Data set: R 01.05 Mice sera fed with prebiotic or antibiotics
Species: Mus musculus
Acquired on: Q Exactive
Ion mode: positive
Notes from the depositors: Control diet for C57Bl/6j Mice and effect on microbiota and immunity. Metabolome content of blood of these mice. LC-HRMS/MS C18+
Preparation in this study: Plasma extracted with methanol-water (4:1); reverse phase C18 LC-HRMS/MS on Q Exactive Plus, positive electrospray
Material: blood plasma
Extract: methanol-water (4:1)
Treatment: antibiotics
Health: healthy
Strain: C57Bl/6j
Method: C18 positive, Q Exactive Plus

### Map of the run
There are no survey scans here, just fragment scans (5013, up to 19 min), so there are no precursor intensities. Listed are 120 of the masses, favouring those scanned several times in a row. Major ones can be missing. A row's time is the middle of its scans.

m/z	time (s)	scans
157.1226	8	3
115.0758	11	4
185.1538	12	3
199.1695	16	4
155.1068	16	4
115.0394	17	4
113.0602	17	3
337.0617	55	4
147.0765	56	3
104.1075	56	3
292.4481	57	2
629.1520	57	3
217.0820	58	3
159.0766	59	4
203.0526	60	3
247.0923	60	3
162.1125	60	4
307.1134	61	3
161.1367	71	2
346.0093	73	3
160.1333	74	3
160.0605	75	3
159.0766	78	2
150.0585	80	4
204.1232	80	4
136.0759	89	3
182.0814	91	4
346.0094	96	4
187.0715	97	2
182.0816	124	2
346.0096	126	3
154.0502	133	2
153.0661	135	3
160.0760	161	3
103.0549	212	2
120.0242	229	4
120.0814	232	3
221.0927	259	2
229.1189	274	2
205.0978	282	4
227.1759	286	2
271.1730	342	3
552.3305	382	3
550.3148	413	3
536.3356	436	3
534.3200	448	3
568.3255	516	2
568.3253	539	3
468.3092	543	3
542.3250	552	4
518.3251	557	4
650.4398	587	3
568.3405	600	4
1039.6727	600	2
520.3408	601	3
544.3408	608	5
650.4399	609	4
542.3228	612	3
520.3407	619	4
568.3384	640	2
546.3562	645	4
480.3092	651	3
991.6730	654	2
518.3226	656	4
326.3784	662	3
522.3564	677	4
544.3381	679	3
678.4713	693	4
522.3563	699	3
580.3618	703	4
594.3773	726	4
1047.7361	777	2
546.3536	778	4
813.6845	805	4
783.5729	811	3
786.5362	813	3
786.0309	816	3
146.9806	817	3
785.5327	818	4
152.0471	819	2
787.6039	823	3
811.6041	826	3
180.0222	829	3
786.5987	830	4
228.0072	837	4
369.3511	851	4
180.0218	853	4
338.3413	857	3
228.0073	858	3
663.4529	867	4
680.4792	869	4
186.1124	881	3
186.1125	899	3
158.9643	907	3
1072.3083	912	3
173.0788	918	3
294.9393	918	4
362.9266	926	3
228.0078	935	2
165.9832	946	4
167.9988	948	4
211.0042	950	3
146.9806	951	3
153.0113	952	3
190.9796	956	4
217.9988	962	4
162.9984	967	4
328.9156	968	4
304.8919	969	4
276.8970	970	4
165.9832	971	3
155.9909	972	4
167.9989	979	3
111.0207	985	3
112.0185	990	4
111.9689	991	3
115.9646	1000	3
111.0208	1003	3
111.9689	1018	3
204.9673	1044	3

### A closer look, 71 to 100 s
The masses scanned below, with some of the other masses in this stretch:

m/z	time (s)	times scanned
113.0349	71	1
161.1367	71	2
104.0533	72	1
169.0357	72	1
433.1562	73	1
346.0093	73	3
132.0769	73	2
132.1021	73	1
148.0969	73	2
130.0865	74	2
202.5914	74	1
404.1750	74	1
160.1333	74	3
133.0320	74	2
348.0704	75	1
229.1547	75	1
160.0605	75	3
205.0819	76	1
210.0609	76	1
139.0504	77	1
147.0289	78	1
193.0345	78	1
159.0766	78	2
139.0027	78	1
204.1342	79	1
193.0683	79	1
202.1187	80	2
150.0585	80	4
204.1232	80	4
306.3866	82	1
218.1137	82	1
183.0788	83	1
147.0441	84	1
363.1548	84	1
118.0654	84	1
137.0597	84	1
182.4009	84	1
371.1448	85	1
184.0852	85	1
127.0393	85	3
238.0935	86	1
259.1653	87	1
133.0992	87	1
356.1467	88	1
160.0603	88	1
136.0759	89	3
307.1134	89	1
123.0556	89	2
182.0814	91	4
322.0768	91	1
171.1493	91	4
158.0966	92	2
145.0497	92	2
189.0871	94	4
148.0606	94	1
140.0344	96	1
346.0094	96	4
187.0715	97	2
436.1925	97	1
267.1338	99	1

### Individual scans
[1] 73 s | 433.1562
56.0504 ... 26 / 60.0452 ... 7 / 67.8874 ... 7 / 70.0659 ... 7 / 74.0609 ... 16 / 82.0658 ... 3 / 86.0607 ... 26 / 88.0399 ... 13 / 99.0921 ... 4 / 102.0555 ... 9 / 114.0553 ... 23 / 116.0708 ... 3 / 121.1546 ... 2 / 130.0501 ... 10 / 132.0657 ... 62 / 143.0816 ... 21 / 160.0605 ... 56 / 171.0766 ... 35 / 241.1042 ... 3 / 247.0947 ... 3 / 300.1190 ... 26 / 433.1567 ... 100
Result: Tentative composition C16H25N4O10+.
Annotated peaks: 56.0504: C3H6N+ | 60.0452: C2H6NO+ | 70.0659: C4H8N+ | 74.0609: C3H8NO+ | 82.0658: C5H8N+ | 86.0607: C4H8NO+ | 88.0399: C3H6NO2+ | 99.0921: C5H11N2+ | 102.0555: C4H8NO2+ | 114.0553: C5H8NO2+ | 116.0708: C5H10NO2+ | 130.0501: C5H8NO3+ | 132.0657: C5H10NO3+ | 143.0816: C6H11N2O2+ | 160.0605: C6H10NO4+ | 171.0766: C7H11N2O3+ | 241.1042: C7H17N2O7+ | 247.0947: C9H15N2O6+ | 433.1567: C16H25N4O10+ (precursor)

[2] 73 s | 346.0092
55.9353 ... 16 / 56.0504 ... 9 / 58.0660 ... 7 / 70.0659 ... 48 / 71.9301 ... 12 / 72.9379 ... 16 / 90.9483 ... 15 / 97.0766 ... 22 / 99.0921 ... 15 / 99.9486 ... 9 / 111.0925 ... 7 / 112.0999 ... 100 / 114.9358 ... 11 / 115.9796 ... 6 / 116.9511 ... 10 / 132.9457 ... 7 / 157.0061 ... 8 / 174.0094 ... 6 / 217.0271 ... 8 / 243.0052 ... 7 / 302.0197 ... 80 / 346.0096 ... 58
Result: Reads as iron adduct ion (FeC10H14N2O8+).

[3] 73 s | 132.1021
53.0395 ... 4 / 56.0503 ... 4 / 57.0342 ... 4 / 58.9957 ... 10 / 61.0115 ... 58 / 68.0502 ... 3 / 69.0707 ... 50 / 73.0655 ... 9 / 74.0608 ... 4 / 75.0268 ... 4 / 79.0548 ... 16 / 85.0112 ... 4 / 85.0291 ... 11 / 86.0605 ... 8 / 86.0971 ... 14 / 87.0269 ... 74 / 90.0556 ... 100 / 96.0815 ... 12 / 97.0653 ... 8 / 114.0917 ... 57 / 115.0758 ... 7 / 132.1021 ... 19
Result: Ion C6H14NO2+, likely [M+H]+ of C6H13NO2; structure open.
Ranked candidates for C6H13NO2 [M+H]+: 0.10 Aminocaproic acid, NCCCCCC(=O)O | 0.03 4-amino-2-hydroxyhexan-3-one, CCC(N)C(=O)C(C)O | 0.87 none of these
Annotated peaks: 56.0503: C3H6N+ loss of C3H8O2 | 69.0707: C5H9+ loss of CH5NO2 | 73.0655: C4H9O+ loss of C2H5NO | 74.0608: C3H8NO+ loss of C3H6O | 79.0548: C6H7+ loss of 2 H2O + NH3 | 86.0605: C4H8NO+ loss of C2H6O | 86.0971: C5H12N+ loss of CH2O2 | 90.0556: C3H8NO2+ loss of C3H6 | 96.0815: C6H10N+ loss of 2 H2O | 97.0653: C6H9O+ loss of H2O + NH3 | 114.0917: C6H12NO+ loss of H2O | 115.0758: C6H11O2+ loss of NH3 | 132.1021: C6H14NO2+ (precursor)

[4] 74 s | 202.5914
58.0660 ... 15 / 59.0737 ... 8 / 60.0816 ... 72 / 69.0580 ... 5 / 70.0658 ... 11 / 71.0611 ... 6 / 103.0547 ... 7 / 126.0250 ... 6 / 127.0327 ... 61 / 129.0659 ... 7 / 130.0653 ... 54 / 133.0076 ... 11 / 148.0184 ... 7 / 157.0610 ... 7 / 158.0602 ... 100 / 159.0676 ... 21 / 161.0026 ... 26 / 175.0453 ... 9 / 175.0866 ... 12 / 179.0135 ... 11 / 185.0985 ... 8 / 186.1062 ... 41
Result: Not annotated.

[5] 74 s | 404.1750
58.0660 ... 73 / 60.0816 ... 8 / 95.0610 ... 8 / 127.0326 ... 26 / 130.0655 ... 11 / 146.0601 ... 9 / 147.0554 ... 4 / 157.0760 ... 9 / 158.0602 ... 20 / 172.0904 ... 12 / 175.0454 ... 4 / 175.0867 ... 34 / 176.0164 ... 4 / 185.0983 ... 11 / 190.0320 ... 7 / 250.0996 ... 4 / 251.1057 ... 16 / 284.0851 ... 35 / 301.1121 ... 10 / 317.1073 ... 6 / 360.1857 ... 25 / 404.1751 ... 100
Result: Neutral losses: CO2 to 360.1857.

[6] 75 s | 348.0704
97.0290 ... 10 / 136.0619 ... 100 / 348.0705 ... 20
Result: [M+H]+ of C10H14N5O7P, probably adenosine 5'-monophosphate, Nc1ncnc2c1ncn2C1OC(COP(=O)(O)O)C(O)C1O. Class: Purine nucleotides.
Ranked candidates for C10H14N5O7P [M+H]+: 0.77 adenosine 5'-monophosphate, Nc1ncnc2c1ncn2C1OC(COP(=O)(O)O)C(O)C1O | 0.04 2'-Adenylic acid, Nc1ncnc2c1ncn2C1OC(CO)C(O)C1OP(=O)(O)O | 0.03 3'-AMP, Nc1ncnc2c1ncn2C1OC(CO)C(OP(=O)(O)O)C1O | 0.16 none of these
Annotated peaks: 97.0290: C5H5O2+ | 348.0705: C10H15N5O7P+ (precursor)

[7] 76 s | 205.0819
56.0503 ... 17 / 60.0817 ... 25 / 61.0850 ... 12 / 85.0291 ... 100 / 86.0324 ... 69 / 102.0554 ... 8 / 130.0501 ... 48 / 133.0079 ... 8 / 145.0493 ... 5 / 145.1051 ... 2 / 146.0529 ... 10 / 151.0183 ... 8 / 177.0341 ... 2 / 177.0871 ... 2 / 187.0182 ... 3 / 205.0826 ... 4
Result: Ion C7H13N2O5+, likely [M+H]+ of C7H12N2O5; structure open. Class: Carboxylic acids and derivatives.
Ranked candidates for C7H12N2O5 [M+H]+: 0.16 glycyl-glutamate, NCC(=O)NC(CCC(=O)O)C(=O)O | 0.06 Glutamylglycine, NC(CCC(=O)NCC(=O)O)C(=O)O | 0.05 2-amino-5-(2-aminoacetyl)oxy-5-oxopentanoic acid, NCC(=O)OC(=O)CCC(N)C(=O)O | 0.73 none of these
Annotated peaks: 56.0503: C3H6N+ | 60.0817: C3H10N+ | 85.0291: C4H5O2+ | 102.0554: C4H8NO2+ | 130.0501: C5H8NO3+ loss of C2H5NO2 | 205.0826: C7H13N2O5+ (precursor)

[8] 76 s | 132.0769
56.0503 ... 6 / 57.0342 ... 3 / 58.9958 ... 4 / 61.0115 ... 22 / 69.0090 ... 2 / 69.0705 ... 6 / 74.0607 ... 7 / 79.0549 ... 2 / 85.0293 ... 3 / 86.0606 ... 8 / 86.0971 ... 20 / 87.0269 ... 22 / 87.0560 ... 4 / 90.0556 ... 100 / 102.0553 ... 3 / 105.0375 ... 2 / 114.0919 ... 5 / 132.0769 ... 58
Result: [M+H]+ of C4H9N3O2, probably Creatine, CN(CC(=O)O)C(=N)N. Class: Carboxylic acids and derivatives.
Ranked candidates for C4H9N3O2 [M+H]+: 0.73 Creatine, CN(CC(=O)O)C(=N)N | 0.27 none of these
Annotated peaks: 56.0503: C3H6N+ loss of CH4N2O2 | 74.0607: C3H8NO+ loss of CH2N2O | 90.0556: C3H8NO2+ loss of CH2N2 | 132.0769: C4H10N3O2+ (precursor)

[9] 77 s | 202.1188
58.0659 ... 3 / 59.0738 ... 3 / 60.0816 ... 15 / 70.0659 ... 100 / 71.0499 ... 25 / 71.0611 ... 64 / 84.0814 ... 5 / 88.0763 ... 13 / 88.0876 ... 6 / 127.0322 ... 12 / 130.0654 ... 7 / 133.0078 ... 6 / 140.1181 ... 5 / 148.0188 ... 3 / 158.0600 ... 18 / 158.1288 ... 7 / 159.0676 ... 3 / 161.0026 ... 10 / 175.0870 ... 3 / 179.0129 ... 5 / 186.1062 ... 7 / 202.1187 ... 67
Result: [M+H]+ of C8H15N3O3; best candidate, uncertain: 2-Oxo-5-(3,3-dimethylguanidine-1-yl)pentanoic acid, CN(C)C(N)=NCCCC(=O)C(=O)O. Class: Carboxylic acids and derivatives.
Ranked candidates for C8H15N3O3 [M+H]+: 0.58 2-Oxo-5-(3,3-dimethylguanidine-1-yl)pentanoic acid, CN(C)C(N)=NCCCC(=O)C(=O)O | 0.33 5-(3,3'-dimethylguanidino)-2-oxopentanoate, CN=C(NC)NCCCC(=O)C(=O)O | 0.09 none of these
Annotated peaks: 60.0816: C3H10N+ | 70.0659: C4H8N+ | 71.0499: C4H7O+ | 71.0611: C3H7N2+ | 84.0814: C5H10N+ | 88.0763: C4H10NO+ | 88.0876: C3H10N3+ | 140.1181: C7H14N3+ loss of CH2O3 | 158.1288: C7H16N3O+ loss of CO2 | 202.1187: C8H16N3O3+ (precursor)

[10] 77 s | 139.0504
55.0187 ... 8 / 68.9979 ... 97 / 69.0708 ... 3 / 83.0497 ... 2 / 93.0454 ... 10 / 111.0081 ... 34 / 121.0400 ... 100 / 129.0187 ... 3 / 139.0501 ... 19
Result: Ion C6H7N2O2+, likely [M+H]+ of C6H6N2O2; structure open.
Ranked candidates for C6H6N2O2 [M+H]+: 0.17 2-aminonicotinic acid, Nc1ncccc1C(=O)O | 0.11 Urocanic acid, O=C(O)C=Cc1cnc[nH]1 | 0.04 2-methanimidoyl-1H-pyrrole-3-carboxylic acid, N=Cc1[nH]ccc1C(=O)O | 0.04 1H-diazepine-4-carboxylic acid, O=C(O)C1=CC=CNN=C1 | 0.04 1H-1,4-diazepine-6-carboxylic acid, O=C(O)C1=CNC=CN=C1 | 0.60 none of these
Annotated peaks: 55.0187: C3H3O+ loss of C3H4N2O | 68.9979: C3HO2+ loss of C3H6N2 | 93.0454: C5H5N2+ loss of CH2O2 | 121.0400: C6H5N2O+ loss of H2O | 139.0501: C6H7N2O2+ (precursor)

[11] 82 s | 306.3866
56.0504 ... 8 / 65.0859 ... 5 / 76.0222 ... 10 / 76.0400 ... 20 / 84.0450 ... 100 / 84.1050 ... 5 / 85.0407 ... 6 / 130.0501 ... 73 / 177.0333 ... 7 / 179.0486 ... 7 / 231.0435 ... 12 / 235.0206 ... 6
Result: No annotation.

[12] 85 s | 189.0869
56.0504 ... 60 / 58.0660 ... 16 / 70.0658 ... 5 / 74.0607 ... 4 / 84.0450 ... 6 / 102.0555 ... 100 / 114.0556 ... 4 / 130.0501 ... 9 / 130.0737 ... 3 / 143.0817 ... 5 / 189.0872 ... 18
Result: Composition C7H13N2O4+; not identified further. Class: Carboxylic acids and derivatives. Possibly formed in the source.
Annotated peaks: 56.0504: C3H6N+ | 58.0660: C3H8N+ | 70.0658: C4H8N+ | 74.0607: C3H8NO+ | 84.0450: C4H6NO+ | 102.0555: C4H8NO2+ loss of C3H5NO2 | 130.0501: C5H8NO3+ loss of C2H5NO | 143.0817: C6H11N2O2+ loss of CH2O2 | 189.0872: C7H13N2O4+ (precursor)

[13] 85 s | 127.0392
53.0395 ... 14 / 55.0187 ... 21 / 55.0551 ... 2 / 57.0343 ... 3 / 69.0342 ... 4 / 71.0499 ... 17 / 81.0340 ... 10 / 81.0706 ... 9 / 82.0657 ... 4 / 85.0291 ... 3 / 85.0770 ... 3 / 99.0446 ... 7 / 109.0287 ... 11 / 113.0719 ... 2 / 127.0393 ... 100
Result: Composition C6H7O3+; not identified further. Class: Pyrans.
Annotated peaks: 53.0395: C4H5+ loss of C2H2O3 | 55.0187: C3H3O+ loss of C3H4O2 | 55.0551: C4H7+ loss of C2O3 | 57.0343: C3H5O+ loss of C3H2O2 | 69.0342: C4H5O+ loss of C2H2O2 | 71.0499: C4H7O+ loss of C2O2 | 81.0340: C5H5O+ loss of CH2O2 | 85.0291: C4H5O2+ loss of C2H2O | 99.0446: C5H7O2+ loss of CO | 109.0287: C6H5O2+ loss of H2O | 127.0393: C6H7O3+ (precursor)

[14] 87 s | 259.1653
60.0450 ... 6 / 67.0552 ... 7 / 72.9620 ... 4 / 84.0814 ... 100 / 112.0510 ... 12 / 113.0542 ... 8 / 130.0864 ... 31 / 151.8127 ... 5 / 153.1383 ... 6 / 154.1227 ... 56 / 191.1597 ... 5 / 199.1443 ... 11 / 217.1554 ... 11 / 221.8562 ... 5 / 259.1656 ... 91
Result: Ion C12H23N2O4+, likely [M+H]+ of C12H22N2O4; structure open. Class: Carboxylic acids and derivatives.
Ranked candidates for C12H22N2O4 [M+H]+: 0.20 CCCC(=O)NCCCCC(NC(C)=O)C(=O)O (in silico) | 0.04 CCCC(=O)NC(CCCCNC(C)=O)C(=O)O (in silico) | 0.76 none of these
Annotated peaks: 60.0450: C2H6NO+ | 67.0552: C5H7+ | 84.0814: C5H10N+ | 130.0864: C6H12NO2+ | 154.1227: C9H16NO+ | 199.1443: C10H19N2O2+ loss of C2H4O2 | 217.1554: C10H21N2O3+ loss of C2H2O | 259.1656: C12H23N2O4+ (precursor)

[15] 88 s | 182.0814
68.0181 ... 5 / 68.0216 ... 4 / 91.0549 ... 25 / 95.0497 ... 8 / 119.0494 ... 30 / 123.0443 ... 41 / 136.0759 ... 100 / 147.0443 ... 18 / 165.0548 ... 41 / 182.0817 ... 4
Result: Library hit: Tyrosine; C9H11NO3; [M+H]+; C(=O)(O)C(N)Cc1ccc(O)cc1. (Organic acids and derivatives > Carboxylic acids and derivatives).
Annotated peaks: 91.0549: C7H7+ loss of C2H5NO3 | 95.0497: C6H7O+ loss of C3H5NO2 | 119.0494: C8H7O+ loss of CH5NO2 | 123.0443: C7H7O2+ loss of C2H5NO | 136.0759: C8H10NO+ loss of CH2O2 | 147.0443: C9H7O2+ loss of H2O + NH3 | 165.0548: C9H9O3+ loss of NH3 | 182.0817: C9H12NO3+ (precursor)

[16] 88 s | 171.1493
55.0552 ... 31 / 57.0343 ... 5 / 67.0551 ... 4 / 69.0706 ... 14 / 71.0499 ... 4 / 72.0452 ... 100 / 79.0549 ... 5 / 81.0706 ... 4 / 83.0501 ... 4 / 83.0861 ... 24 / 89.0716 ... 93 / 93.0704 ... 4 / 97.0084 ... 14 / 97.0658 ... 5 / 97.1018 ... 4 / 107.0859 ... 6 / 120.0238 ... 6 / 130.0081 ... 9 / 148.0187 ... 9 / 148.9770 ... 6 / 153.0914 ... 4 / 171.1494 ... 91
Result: Ion C9H19N2O+, likely [M+H]+ of C9H18N2O; structure open.
Ranked candidates for C9H18N2O [M+H]+: 0.37 3-Cyclohexyl-1,1-dimethylurea, CN(C)C(=O)NC1CCCCC1 | 0.63 none of these
Annotated peaks: 55.0552: C4H7+ | 57.0343: C3H5O+ | 69.0706: C5H9+ | 71.0499: C4H7O+ | 72.0452: C3H6NO+ loss of C6H13N | 79.0549: C6H7+ | 81.0706: C6H9+ loss of C3H10N2O | 83.0861: C6H11+ loss of C3H8N2O | 89.0716: C3H9N2O+ loss of C6H10 | 97.0658: C6H9O+ loss of C3H10N2 | 97.1018: C7H13+ loss of C2H6N2O | 107.0859: C8H11+ | 171.1494: C9H19N2O+ (precursor)

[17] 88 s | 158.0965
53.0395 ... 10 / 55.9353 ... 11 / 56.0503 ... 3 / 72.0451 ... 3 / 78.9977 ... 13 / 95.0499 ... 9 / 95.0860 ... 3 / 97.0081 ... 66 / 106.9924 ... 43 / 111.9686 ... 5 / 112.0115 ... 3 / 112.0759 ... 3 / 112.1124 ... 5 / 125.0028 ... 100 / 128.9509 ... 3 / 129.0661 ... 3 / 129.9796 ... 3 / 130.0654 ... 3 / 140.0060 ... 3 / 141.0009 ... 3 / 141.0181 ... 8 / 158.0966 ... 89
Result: No confident match or formula.

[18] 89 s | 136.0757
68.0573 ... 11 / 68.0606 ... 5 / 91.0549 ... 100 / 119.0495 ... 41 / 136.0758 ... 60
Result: Composition C8H10NO+; not identified further. Possibly formed in the source.
Annotated peaks: 91.0549: C7H7+ loss of CH3NO | 119.0495: C8H7O+ loss of NH3 | 136.0758: C8H10NO+ (precursor)

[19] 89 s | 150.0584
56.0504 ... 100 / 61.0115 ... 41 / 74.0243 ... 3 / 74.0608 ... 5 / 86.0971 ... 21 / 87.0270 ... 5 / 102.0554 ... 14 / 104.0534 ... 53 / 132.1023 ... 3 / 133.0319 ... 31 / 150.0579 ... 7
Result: Putatively Methionine (C5H11NO2S, [M+H]+): CSCCC(N)C(=O)O. (Carboxylic acids and derivatives).
Annotated peaks: 56.0504: C3H6N+ loss of C2H6O2S | 61.0115: C2H5S+ loss of C3H7NO2 | 74.0243: C2H4NO2+ loss of C3H8S | 74.0608: C3H8NO+ loss of C2H4OS | 87.0270: C4H7S+ loss of CH5NO2 | 102.0554: C4H8NO2+ loss of CH4S | 104.0534: C4H10NS+ loss of CH2O2 | 133.0319: C5H9O2S+ loss of NH3 | 150.0579: C5H12NO2S+ (precursor)

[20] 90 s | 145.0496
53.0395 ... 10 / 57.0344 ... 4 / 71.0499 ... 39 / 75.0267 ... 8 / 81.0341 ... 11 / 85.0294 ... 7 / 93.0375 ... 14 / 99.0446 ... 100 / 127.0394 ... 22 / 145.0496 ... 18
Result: Composition C6H9O4+; not identified further.
Annotated peaks: 53.0395: C4H5+ loss of C2H4O4 | 57.0344: C3H5O+ loss of C3H4O3 | 71.0499: C4H7O+ loss of C2H2O3 | 81.0341: C5H5O+ loss of CH2O2 + H2O | 85.0294: C4H5O2+ loss of C2H4O2 | 99.0446: C5H7O2+ loss of CH2O2 | 127.0394: C6H7O3+ loss of H2O | 145.0496: C6H9O4+ (precursor)

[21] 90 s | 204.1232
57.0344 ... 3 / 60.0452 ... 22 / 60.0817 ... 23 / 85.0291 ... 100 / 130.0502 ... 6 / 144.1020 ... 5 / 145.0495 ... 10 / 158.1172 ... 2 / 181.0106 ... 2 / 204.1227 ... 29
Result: Composition C9H18NO4+; not identified further. Class: Carboxylic acids and derivatives.
Annotated peaks: 60.0452: C2H6NO+ | 60.0817: C3H10N+ | 85.0291: C4H5O2+ | 130.0502: C5H8NO3+ loss of C4H10O | 144.1020: C7H14NO2+ loss of C2H4O2 | 145.0495: C6H9O4+ loss of C3H9N | 204.1227: C9H18NO4+ (precursor)

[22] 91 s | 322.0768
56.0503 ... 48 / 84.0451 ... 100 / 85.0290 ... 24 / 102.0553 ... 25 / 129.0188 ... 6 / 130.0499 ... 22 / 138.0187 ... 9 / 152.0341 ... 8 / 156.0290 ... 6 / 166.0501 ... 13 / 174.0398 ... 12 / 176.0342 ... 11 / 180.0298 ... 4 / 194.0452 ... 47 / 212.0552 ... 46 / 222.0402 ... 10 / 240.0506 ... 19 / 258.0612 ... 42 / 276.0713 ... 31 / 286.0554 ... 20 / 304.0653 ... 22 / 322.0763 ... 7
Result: Ion C11H16NO10+, likely [M+H]+ of C11H15NO10; structure open. Class: Carboxylic acids and derivatives.
Ranked candidates for C11H15NO10 [M+H]+: 0.37 O=C(O)CCC(NC(=O)CC(O)(CC(=O)O)C(=O)O)C(=O)O | 0.11 O=C(O)CCC(NC(=O)C(O)(CC(=O)O)CC(=O)O)C(=O)O | 0.06 NC(CCC(=O)O)C(=O)OC(CC(=O)O)(CC(=O)O)C(=O)O | 0.46 none of these
Annotated peaks: 56.0503: C3H6N+ | 84.0451: C4H6NO+ | 85.0290: C4H5O2+ | 102.0553: C4H8NO2+ | 129.0188: C5H5O4+ | 130.0499: C5H8NO3+ | 138.0187: C6H4NO3+ | 152.0341: C7H6NO3+ | 166.0501: C8H8NO3+ | 174.0398: C6H8NO5+ | 194.0452: C9H8NO4+ | 222.0402: C10H8NO5+ | 240.0506: C10H10NO6+ | 258.0612: C10H12NO7+ loss of CH2O2 + H2O | 322.0763: C11H16NO10+ (precursor)

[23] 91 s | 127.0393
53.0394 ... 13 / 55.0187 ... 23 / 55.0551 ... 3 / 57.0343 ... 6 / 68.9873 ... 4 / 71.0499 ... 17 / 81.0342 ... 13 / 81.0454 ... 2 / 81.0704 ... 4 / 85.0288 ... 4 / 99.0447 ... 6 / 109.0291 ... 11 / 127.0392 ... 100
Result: Composition C6H7O3+; not identified further. Class: Pyrans.
Annotated peaks: 53.0394: C4H5+ loss of C2H2O3 | 55.0187: C3H3O+ loss of C3H4O2 | 55.0551: C4H7+ loss of C2O3 | 57.0343: C3H5O+ loss of C3H2O2 | 71.0499: C4H7O+ loss of C2O2 | 81.0342: C5H5O+ loss of CH2O2 | 85.0288: C4H5O2+ loss of C2H2O | 99.0447: C5H7O2+ loss of CO | 109.0291: C6H5O2+ loss of H2O | 127.0392: C6H7O3+ (precursor)

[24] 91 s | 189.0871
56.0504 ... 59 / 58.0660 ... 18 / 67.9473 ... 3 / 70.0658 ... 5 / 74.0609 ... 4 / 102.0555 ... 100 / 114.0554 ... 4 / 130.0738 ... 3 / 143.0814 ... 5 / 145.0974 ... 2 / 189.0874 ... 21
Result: Composition C7H13N2O4+; not identified further. Class: Carboxylic acids and derivatives. Possibly formed in the source.
Annotated peaks: 56.0504: C3H6N+ | 58.0660: C3H8N+ | 70.0658: C4H8N+ | 102.0555: C4H8NO2+ loss of C3H5NO2 | 143.0814: C6H11N2O2+ loss of CH2O2 | 189.0874: C7H13N2O4+ (precursor)

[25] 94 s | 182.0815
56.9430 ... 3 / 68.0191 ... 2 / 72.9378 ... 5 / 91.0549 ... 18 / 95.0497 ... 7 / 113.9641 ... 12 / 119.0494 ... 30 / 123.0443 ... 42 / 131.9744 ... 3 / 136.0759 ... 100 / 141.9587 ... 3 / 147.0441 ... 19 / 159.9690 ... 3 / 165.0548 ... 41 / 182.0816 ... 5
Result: Putatively Tyrosine (C9H11NO3, [M+H]+): NC(Cc1ccc(O)cc1)C(=O)O. (Carboxylic acids and derivatives).
Annotated peaks: 91.0549: C7H7+ loss of C2H5NO3 | 95.0497: C6H7O+ loss of C3H5NO2 | 119.0494: C8H7O+ loss of CH5NO2 | 123.0443: C7H7O2+ loss of C2H5NO | 136.0759: C8H10NO+ loss of CH2O2 | 147.0441: C9H7O2+ loss of H2O + NH3 | 165.0548: C9H9O3+ loss of NH3 | 182.0816: C9H12NO3+ (precursor)

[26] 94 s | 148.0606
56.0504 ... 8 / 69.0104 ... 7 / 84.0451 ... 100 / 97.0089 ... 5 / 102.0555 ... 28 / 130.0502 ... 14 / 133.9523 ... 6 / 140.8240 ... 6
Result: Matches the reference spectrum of glutamic acid. Formula C5H9NO4, ion [M+H]+, structure NC(CCC(=O)O)C(=O)O. (Organic acids and derivatives / Carboxylic acids and derivatives).
Annotated peaks: 56.0504: C3H6N+ loss of C2H4O4 | 84.0451: C4H6NO+ loss of CH2O2 + H2O | 102.0555: C4H8NO2+ loss of CH2O2 | 130.0502: C5H8NO3+ loss of H2O

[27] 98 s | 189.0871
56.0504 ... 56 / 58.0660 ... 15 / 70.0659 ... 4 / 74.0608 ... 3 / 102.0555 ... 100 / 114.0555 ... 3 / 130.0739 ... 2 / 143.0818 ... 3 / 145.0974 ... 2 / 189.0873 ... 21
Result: [M+H]+ of C7H12N2O4; best candidate, uncertain: 2-[3-(carboxymethyl)imidazolidin-1-yl]acetic acid, O=C(O)CN1CCN(CC(=O)O)C1. Class: Carboxylic acids and derivatives.
Ranked candidates for C7H12N2O4 [M+H]+: 0.63 2-[3-(carboxymethyl)imidazolidin-1-yl]acetic acid, O=C(O)CN1CCN(CC(=O)O)C1 | 0.37 none of these
Annotated peaks: 56.0504: C3H6N+ | 58.0660: C3H8N+ | 70.0659: C4H8N+ | 102.0555: C4H8NO2+ loss of C3H5NO2 | 189.0873: C7H13N2O4+ (precursor)

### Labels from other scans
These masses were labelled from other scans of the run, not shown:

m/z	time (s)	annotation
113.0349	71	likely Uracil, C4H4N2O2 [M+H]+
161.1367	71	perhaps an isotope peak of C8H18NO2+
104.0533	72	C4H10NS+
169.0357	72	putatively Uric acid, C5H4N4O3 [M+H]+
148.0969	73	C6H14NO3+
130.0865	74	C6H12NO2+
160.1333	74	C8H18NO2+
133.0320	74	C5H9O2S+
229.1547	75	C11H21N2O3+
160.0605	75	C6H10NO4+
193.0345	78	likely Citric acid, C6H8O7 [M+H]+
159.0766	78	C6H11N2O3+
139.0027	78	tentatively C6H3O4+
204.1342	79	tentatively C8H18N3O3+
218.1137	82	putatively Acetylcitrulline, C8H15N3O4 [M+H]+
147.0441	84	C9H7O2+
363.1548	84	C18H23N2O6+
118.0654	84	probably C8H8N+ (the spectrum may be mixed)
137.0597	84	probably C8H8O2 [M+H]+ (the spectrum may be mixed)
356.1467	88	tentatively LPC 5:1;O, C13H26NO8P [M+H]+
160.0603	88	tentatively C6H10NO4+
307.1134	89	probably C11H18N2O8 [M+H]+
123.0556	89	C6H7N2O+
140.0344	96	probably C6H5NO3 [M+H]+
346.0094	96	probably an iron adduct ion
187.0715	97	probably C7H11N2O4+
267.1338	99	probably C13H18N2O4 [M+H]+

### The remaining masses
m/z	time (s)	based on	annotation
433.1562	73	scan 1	tentatively C16H25N4O10+
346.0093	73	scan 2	probably an iron adduct ion
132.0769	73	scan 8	likely Creatine, C4H9N3O2 [M+H]+
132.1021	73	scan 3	probably C6H13NO2 [M+H]+
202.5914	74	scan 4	unknown
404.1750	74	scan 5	unknown
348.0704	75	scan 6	likely adenosine 5'-monophosphate, C10H14N5O7P [M+H]+
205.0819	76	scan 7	probably C7H12N2O5 [M+H]+
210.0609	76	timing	probably [M+NH4]+ of the molecule that gives 193.0345 (likely Citric acid)
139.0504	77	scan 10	probably C6H6N2O2 [M+H]+
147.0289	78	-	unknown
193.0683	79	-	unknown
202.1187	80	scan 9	tentatively 2-Oxo-5-(3,3-dimethylguanidine-1-yl)pentanoic acid, C8H15N3O3 [M+H]+
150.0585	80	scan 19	putatively Methionine, C5H11NO2S [M+H]+
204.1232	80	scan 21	C9H18NO4+
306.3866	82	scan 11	unknown
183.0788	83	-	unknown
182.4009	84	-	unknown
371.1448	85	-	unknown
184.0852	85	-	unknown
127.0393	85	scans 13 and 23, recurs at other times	C6H7O3+ (perhaps background, or a peak's tail)
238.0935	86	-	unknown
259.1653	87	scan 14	probably C12H22N2O4 [M+H]+
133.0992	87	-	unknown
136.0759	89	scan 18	C8H10NO+
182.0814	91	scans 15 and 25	putatively Tyrosine, C9H11NO3 [M+H]+
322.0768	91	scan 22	probably C11H15NO10 [M+H]+
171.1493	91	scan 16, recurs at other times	probably C9H18N2O [M+H]+ (perhaps background, or a peak's tail)
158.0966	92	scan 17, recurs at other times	unknown (perhaps background, or a peak's tail)
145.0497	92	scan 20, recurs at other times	C6H9O4+ (perhaps background, or a peak's tail)
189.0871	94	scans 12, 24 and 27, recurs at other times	tentatively 2-[3-(carboxymethyl)imidazolidin-1-yl]acetic acid, C7H12N2O4 [M+H]+ (perhaps background, or a peak's tail)
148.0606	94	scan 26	putatively glutamic acid, C5H9NO4 [M+H]+
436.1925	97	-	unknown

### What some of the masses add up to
- At 78 s, 2 masses probably come from one molecule, likely Citric acid (C6H8O7): 193.0345 [M+H]+ and 210.0609 [M+NH4]+.